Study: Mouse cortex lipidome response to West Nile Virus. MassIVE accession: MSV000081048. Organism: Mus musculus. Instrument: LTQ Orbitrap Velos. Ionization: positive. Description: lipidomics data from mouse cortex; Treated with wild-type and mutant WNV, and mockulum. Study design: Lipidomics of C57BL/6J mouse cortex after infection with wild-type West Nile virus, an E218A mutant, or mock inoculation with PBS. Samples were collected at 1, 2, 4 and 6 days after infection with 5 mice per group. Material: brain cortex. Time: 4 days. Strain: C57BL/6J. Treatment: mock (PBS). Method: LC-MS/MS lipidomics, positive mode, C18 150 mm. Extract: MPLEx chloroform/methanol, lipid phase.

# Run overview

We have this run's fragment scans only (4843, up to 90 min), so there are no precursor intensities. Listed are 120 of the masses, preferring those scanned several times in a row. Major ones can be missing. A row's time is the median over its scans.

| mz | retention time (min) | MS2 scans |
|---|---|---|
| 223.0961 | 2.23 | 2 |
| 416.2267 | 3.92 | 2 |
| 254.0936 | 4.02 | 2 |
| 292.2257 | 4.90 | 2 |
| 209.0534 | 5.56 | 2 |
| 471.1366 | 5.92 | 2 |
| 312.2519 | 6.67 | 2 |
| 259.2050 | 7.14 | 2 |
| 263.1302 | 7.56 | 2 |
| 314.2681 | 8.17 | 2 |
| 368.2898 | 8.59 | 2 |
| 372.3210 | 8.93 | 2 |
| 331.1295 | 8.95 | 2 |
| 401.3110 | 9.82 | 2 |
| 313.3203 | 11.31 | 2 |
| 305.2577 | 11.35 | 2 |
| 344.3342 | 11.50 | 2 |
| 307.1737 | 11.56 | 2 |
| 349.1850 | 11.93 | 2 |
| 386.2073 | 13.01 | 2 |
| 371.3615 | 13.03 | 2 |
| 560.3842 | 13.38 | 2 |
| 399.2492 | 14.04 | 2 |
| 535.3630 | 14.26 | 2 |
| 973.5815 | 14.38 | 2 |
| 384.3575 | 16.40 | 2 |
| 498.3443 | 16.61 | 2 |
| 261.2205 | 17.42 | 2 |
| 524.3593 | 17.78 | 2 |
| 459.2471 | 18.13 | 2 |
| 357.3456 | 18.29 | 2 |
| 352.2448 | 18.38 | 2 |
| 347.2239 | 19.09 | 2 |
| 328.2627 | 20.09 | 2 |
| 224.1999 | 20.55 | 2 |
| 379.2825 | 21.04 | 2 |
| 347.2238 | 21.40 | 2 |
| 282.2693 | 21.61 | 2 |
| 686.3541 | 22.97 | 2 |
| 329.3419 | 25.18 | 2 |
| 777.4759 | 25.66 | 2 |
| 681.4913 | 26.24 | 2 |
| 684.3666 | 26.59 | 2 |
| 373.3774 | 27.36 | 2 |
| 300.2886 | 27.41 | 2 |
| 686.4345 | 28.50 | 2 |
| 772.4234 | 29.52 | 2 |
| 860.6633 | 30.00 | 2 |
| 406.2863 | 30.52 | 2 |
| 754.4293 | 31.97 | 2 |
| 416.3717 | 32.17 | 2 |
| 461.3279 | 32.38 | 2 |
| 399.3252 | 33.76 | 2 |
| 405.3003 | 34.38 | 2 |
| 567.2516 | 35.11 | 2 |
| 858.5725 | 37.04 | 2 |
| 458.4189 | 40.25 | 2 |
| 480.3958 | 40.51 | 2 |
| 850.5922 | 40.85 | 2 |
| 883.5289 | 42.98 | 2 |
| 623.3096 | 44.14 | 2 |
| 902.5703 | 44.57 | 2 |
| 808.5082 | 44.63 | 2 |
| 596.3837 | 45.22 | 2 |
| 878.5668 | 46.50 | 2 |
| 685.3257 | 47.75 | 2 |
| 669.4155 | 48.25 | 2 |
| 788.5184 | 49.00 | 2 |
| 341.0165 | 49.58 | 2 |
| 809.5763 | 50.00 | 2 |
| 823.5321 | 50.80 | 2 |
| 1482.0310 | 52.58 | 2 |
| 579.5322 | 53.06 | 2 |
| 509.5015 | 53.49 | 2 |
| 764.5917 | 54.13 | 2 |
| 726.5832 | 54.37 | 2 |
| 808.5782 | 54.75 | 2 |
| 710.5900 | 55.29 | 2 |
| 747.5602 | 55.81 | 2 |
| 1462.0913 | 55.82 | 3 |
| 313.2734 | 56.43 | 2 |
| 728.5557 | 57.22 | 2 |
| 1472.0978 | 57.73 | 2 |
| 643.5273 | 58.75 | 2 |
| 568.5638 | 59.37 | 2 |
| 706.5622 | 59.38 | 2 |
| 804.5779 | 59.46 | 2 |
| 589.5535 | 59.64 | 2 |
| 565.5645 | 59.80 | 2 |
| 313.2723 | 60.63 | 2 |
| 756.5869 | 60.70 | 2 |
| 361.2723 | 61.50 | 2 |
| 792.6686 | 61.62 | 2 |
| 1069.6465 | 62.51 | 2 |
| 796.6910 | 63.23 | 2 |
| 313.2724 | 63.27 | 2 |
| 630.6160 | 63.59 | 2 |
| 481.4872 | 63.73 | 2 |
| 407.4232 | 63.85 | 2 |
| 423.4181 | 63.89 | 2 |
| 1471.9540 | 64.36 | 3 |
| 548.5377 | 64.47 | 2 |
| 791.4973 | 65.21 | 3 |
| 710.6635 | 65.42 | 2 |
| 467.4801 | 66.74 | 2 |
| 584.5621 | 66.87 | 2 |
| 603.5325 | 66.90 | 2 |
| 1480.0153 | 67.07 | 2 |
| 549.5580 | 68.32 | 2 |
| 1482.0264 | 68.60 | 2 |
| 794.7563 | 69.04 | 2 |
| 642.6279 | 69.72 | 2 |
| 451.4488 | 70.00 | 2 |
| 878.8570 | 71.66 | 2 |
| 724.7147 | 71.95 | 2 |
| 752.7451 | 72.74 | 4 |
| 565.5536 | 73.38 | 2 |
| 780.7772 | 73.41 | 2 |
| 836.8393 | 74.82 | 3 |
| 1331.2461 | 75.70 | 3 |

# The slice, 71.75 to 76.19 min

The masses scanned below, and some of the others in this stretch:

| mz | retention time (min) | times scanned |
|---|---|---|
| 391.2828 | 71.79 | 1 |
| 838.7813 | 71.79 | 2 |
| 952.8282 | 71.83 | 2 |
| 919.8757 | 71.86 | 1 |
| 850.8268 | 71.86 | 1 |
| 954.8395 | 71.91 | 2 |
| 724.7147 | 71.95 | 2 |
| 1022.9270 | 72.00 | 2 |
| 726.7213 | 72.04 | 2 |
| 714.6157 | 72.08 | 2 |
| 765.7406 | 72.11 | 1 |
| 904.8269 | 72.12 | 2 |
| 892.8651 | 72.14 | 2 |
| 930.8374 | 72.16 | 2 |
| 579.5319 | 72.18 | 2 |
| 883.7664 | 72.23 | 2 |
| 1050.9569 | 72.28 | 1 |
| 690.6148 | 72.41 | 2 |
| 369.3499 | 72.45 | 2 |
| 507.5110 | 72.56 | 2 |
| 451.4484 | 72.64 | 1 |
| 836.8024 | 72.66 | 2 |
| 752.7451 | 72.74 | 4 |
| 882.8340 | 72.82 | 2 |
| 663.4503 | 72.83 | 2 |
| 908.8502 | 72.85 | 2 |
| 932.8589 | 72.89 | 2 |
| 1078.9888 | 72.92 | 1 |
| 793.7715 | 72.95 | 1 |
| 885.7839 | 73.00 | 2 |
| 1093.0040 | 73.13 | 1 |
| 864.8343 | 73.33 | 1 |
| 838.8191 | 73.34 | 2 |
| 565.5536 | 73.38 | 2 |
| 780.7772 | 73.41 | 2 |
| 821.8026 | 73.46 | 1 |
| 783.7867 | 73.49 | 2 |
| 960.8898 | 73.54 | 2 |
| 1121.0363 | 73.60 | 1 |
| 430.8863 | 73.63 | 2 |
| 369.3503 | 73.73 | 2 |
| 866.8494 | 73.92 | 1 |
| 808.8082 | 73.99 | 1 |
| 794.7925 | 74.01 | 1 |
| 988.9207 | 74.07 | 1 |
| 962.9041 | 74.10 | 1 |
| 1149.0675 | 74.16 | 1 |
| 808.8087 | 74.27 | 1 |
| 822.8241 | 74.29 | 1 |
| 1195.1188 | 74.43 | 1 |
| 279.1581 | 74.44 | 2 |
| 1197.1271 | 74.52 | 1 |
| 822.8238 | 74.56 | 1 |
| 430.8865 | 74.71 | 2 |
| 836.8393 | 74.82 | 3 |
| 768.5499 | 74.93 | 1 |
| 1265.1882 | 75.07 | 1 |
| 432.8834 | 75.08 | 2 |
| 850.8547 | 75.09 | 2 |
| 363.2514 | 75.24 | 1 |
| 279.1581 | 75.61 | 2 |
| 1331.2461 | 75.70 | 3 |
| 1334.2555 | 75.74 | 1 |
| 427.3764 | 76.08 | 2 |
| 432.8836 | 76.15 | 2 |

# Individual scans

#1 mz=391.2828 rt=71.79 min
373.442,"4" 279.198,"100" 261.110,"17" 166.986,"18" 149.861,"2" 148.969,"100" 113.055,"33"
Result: Ion formula probably C24H39O4+. This scan alone may not settle the call. Much of the strong signal is not assigned to this ion.

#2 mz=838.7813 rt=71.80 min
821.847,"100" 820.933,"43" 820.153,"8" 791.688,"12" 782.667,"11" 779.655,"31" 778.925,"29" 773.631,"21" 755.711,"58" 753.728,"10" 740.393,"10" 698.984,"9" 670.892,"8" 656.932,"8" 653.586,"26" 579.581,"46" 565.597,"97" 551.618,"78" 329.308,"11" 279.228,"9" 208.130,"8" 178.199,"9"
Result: Ion formula probably C52H104NO6+.

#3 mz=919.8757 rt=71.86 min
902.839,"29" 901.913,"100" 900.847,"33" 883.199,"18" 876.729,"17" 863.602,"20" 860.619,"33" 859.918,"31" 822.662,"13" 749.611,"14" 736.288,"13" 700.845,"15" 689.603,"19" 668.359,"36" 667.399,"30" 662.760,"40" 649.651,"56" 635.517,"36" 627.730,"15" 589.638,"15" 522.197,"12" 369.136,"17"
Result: Ion formula probably C58H115N2O5+. This scan alone may not settle the call.

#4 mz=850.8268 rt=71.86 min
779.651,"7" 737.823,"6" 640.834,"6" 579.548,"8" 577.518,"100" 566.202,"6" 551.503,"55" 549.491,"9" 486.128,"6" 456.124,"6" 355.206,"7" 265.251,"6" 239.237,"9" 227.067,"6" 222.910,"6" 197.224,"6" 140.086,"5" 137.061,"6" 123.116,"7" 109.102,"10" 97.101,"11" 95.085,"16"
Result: Low-mass fragments fit 123.116 C9H15+, 97.101 C7H13+, 95.085 C7H11+. Formula: undetermined. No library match.

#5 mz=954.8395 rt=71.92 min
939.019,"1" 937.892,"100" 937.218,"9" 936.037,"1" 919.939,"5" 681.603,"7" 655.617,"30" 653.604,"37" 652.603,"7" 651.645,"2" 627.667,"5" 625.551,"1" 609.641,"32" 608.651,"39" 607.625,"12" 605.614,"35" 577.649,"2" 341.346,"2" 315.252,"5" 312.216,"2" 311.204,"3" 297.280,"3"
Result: The ion is C61H112NO6+. This scan alone may not settle the call.

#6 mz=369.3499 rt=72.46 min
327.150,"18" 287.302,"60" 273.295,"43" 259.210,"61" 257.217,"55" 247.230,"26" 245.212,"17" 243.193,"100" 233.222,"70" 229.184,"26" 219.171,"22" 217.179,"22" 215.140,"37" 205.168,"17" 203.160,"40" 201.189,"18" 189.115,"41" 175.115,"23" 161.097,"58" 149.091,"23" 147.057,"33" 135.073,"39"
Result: Ion formula probably C27H45+. This scan alone may not settle the call. Much of the strong signal is not assigned to this ion.

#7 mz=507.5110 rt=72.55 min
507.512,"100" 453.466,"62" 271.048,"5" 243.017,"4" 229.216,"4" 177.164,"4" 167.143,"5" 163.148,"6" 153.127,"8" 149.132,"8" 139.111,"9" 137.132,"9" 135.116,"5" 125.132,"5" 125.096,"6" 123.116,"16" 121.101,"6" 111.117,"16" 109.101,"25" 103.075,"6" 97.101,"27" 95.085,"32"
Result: Ion formula probably C34H67O2+.
Fragment ions: 507.512 precursor; 453.466 C30H61O2+ loss of C4H6; 229.216 C14H29O2+; 177.164 C13H21+; 167.143 C11H19O+; 163.148 C12H19+; 153.127 C10H17O+; 149.132 C11H17+; 139.111 C9H15O+; 137.132 C10H17+; 135.116 C10H15+; 125.132 C9H17+; 125.096 C8H13O+; 123.116 C9H15+; 121.101 C9H13+; 111.117 C8H15+; 109.101 C8H13+; 103.075 C5H11O2+; 97.101 C7H13+; 95.085 C7H11+

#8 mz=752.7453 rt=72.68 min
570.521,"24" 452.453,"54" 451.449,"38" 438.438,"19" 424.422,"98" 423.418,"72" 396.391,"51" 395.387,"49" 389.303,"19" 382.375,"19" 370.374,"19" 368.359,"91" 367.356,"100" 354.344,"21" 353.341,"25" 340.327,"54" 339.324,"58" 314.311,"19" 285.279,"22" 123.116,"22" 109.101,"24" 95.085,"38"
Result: Ion formula probably C48H98NO4+.

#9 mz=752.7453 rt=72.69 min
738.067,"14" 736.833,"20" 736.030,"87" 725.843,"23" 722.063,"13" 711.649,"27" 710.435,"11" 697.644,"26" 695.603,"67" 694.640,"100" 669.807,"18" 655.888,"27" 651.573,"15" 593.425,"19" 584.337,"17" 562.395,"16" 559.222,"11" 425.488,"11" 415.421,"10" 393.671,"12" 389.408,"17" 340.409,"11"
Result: Ion formula probably C48H98NO4+. This scan alone may not settle the call.

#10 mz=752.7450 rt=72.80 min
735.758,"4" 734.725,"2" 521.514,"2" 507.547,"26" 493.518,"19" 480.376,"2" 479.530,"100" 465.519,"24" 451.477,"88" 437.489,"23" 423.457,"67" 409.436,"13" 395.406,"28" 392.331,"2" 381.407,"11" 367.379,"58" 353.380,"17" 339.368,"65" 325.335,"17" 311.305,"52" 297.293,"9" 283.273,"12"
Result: Ion formula probably C48H98NO4+. This scan alone may not settle the call.

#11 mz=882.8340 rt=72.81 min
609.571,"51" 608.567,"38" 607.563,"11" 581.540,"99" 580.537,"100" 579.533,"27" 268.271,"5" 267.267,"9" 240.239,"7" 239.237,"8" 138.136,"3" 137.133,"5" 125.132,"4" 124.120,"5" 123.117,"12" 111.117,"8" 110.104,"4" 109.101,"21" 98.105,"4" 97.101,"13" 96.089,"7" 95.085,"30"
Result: Ion formula probably C55H110NO6+. The selected precursor is its M+2 isotope peak.

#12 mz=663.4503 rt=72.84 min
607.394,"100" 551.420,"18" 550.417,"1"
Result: The ion is C42H64O4P+. This scan alone may not settle the call.

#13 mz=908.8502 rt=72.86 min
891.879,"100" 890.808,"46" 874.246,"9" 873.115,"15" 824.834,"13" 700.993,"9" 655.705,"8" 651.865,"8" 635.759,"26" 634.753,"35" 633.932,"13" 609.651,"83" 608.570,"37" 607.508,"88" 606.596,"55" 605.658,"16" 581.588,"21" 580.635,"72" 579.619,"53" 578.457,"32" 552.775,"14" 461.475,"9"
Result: Ion formula probably C57H112NO6+. The selected precursor is its M+2 isotope peak.

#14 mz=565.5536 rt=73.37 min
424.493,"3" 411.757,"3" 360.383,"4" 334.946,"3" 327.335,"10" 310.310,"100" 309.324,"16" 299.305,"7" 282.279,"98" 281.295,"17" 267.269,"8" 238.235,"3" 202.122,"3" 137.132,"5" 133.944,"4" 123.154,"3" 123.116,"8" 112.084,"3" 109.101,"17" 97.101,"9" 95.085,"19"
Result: Ion formula probably C37H73O3+. This scan alone may not settle the call. Much of the strong signal is not assigned to this ion.

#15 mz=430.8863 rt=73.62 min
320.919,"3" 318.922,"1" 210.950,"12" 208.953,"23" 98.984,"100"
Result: Likely inorganic or metal-containing ion.

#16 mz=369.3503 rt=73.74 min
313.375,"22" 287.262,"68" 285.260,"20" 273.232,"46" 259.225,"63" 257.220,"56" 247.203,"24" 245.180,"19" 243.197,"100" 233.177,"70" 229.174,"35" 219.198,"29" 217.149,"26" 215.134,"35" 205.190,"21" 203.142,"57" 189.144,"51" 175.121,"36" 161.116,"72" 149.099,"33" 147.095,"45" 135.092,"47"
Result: The ion is C27H45+. This scan alone may not settle the call. Much of the strong signal is not assigned to this ion.

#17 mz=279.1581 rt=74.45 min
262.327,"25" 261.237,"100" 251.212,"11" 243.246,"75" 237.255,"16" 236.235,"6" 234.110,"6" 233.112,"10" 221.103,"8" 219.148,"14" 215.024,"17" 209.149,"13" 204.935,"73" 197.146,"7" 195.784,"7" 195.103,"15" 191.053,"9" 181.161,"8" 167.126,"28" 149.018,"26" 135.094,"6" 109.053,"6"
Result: The ion is C16H23O4+. This scan alone may not settle the call. Much of the strong signal is not assigned to this ion.

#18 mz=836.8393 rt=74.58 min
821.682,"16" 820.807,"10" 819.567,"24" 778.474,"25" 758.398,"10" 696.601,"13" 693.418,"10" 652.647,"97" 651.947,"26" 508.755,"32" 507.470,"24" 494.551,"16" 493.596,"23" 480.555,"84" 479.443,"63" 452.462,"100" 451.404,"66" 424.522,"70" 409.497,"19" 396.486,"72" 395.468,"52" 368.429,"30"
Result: Ion formula probably C54H110NO4+. This scan alone may not settle the call. Much of the strong signal is not assigned to this ion.

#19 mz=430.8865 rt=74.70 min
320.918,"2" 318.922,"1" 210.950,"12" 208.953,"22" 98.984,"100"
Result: Likely inorganic or metal-containing ion.

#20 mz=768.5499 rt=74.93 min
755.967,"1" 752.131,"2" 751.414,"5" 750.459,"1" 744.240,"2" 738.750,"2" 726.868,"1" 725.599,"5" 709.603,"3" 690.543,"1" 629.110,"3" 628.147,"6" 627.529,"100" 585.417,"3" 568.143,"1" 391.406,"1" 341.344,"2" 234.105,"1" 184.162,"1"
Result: The ion is C43H79NO8P+. Likely class: Glycerophospholipids.

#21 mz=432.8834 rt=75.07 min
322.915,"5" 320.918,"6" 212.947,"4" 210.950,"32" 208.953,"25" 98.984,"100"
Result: Likely inorganic or metal-containing ion.

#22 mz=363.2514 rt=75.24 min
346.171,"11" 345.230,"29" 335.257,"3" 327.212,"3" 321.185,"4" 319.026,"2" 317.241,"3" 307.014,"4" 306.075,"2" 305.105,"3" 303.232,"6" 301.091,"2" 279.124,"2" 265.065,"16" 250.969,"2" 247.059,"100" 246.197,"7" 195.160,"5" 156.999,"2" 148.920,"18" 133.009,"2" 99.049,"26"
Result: Ion formula probably C22H35O4+. Much of the strong signal is not assigned to this ion.

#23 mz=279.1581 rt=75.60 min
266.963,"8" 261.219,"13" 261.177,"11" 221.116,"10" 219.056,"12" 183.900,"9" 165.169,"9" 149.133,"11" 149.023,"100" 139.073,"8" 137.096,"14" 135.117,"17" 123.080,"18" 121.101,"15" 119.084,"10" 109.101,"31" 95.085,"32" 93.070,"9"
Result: Likely formula C16H22O4 ([M+H]+, ion C16H23O4+). Likely class: Benzene and substituted derivatives.
Possible structures for C16H22O4 [M+H]+ (probability): Dibutyl phthalate, CCCCOC(=O)c1ccccc1C(=O)OCCCC, p=0.09; Octyl hydrogen phthalate, CCCCCCCCOC(=O)c1ccccc1C(=O)O, p=0.03; not listed, p=0.88
Fragment ions: 149.133 C11H17+ loss of C5H6O4; 149.023 C8H5O3+ loss of C8H18O; 137.096 C9H13O+ loss of C7H10O3; 135.117 C10H15+ loss of C6H8O4; 123.080 C8H11O+ loss of C8H12O3; 121.101 C9H13+ loss of C7H10O4; 109.101 C8H13+ loss of C8H10O4; 95.085 C7H11+ loss of C9H12O4; 93.070 C7H9+ loss of C9H14O4

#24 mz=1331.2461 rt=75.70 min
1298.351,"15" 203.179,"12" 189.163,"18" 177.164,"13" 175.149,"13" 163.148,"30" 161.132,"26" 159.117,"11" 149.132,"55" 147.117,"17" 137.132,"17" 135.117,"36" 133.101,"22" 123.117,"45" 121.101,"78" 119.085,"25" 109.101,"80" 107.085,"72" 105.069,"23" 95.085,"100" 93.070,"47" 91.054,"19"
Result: Low-mass fragments fit 163.148 C12H19+, 161.132 C12H17+, 159.117 C12H15+, 149.132 C11H17+, 147.117 C11H15+, 137.132 C10H17+, 135.117 C10H15+, 133.101 C10H13+, 123.117 C9H15+, 121.101 C9H13+, 119.085 C9H11+, 109.101 C8H13+, 107.085 C8H11+, 105.069 C8H9+, 95.085 C7H11+, 93.070 C7H9+, 91.054 C7H7+. Possible markers: 91.054 (benzyl or tropylium). Formula: undetermined. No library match.

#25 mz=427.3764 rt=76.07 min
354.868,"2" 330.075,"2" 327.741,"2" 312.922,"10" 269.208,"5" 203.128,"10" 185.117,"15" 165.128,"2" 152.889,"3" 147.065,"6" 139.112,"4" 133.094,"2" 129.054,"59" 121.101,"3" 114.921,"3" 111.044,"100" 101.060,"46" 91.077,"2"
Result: Likely formula C26H50O4 ([M+H]+, ion C26H51O4+). Likely class: Fatty Acyls.
Possible structures for C26H50O4 [M+H]+ (probability): bis(8-methylnonyl) hexanedioate, CC(C)CCCCCCCOC(=O)CCCCC(=O)OCCCCCCCC(C)C, p=0.21; didecyl hexanedioate, CCCCCCCCCCOC(=O)CCCCC(=O)OCCCCCCCCCC, p=0.08; bis(5-methyl-2-propan-2-ylhexyl) hexanedioate, CC(C)CCC(COC(=O)CCCCC(=O)OCC(CCC(C)C)C(C)C)C(C)C, p=0.03; not listed, p=0.68
Fragment ions: 203.128 C10H19O4+; 185.117 C10H17O3+; 147.065 C6H11O4+; 139.112 C9H15O+; 129.054 C6H9O3+; 111.044 C6H7O2+; 101.060 C5H9O2+

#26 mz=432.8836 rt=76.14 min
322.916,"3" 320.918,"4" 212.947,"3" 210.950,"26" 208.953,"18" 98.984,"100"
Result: Likely inorganic or metal-containing ion.

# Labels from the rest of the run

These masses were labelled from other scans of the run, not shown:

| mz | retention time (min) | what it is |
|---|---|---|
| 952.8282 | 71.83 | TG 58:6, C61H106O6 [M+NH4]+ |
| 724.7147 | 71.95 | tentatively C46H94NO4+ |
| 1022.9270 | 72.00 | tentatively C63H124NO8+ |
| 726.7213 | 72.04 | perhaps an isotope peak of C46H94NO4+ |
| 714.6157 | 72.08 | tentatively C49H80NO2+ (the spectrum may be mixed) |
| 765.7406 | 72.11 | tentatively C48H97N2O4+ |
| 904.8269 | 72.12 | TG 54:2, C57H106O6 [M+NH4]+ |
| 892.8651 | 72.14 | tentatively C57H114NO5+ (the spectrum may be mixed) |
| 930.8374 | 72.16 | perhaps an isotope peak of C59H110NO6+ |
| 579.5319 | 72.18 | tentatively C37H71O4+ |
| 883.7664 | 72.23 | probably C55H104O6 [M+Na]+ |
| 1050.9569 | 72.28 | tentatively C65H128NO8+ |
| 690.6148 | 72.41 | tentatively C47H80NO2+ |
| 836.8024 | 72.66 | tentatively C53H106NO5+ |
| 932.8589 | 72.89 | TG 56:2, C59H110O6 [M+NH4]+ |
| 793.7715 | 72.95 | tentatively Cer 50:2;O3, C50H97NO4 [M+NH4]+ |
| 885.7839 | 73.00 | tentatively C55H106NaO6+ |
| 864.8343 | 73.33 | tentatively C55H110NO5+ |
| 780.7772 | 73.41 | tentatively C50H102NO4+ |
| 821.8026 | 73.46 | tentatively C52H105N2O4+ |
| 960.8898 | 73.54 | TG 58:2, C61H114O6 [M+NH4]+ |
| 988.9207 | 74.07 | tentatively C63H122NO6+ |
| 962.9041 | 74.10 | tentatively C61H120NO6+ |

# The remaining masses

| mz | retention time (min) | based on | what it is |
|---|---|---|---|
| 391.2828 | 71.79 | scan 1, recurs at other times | tentatively C24H39O4+ (the spectrum may be mixed) (perhaps background, or a peak's tail) |
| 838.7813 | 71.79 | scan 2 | tentatively C52H104NO6+ |
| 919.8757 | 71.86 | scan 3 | tentatively C58H115N2O5+ |
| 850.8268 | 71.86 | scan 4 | unknown |
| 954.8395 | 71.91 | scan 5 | probably C61H112NO6+ |
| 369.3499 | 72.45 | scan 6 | tentatively C27H45+ (the spectrum may be mixed) |
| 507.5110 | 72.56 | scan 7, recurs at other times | tentatively C34H67O2+ (perhaps background, or a peak's tail) |
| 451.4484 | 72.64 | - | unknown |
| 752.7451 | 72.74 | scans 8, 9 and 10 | tentatively C48H98NO4+ |
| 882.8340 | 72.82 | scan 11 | perhaps an isotope peak of C55H110NO6+ |
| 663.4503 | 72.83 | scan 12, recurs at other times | probably C42H64O4P+ (perhaps background, or a peak's tail) |
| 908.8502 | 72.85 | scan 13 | perhaps an isotope peak of C57H112NO6+ |
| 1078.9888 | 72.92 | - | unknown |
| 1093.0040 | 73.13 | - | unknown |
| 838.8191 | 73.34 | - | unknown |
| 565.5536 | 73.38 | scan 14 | tentatively C37H73O3+ (the spectrum may be mixed) |
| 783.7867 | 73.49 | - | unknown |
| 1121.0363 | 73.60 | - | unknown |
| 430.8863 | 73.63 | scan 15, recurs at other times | probably an inorganic or metal-containing ion (perhaps background, or a peak's tail) |
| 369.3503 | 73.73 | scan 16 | probably C27H45+ (the spectrum may be mixed) |
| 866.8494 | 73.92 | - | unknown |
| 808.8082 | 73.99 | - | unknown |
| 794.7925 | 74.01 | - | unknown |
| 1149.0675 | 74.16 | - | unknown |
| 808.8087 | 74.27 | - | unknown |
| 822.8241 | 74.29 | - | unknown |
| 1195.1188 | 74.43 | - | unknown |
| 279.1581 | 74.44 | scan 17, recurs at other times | probably C16H23O4+ (the spectrum may be mixed) (perhaps background, or a peak's tail) |
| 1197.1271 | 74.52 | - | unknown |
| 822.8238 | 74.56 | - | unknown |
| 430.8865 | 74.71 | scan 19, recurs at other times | probably an inorganic or metal-containing ion (perhaps background, or a peak's tail) |
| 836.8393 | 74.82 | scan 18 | tentatively C54H110NO4+ (the spectrum may be mixed) |
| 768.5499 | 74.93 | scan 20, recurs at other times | C43H79NO8P+ (perhaps background, or a peak's tail) |
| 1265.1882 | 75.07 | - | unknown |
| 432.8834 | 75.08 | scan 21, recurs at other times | probably an inorganic or metal-containing ion (perhaps background, or a peak's tail) |
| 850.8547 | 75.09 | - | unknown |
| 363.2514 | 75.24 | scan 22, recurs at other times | tentatively C22H35O4+ (the spectrum may be mixed) (perhaps background, or a peak's tail) |
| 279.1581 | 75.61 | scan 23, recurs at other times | probably C16H22O4 [M+H]+ (perhaps background, or a peak's tail) |
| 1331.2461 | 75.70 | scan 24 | unknown |
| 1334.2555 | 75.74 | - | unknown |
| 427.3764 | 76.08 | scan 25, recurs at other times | probably C26H50O4 [M+H]+ (perhaps background, or a peak's tail) |
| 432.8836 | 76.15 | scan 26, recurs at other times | probably an inorganic or metal-containing ion (perhaps background, or a peak's tail) |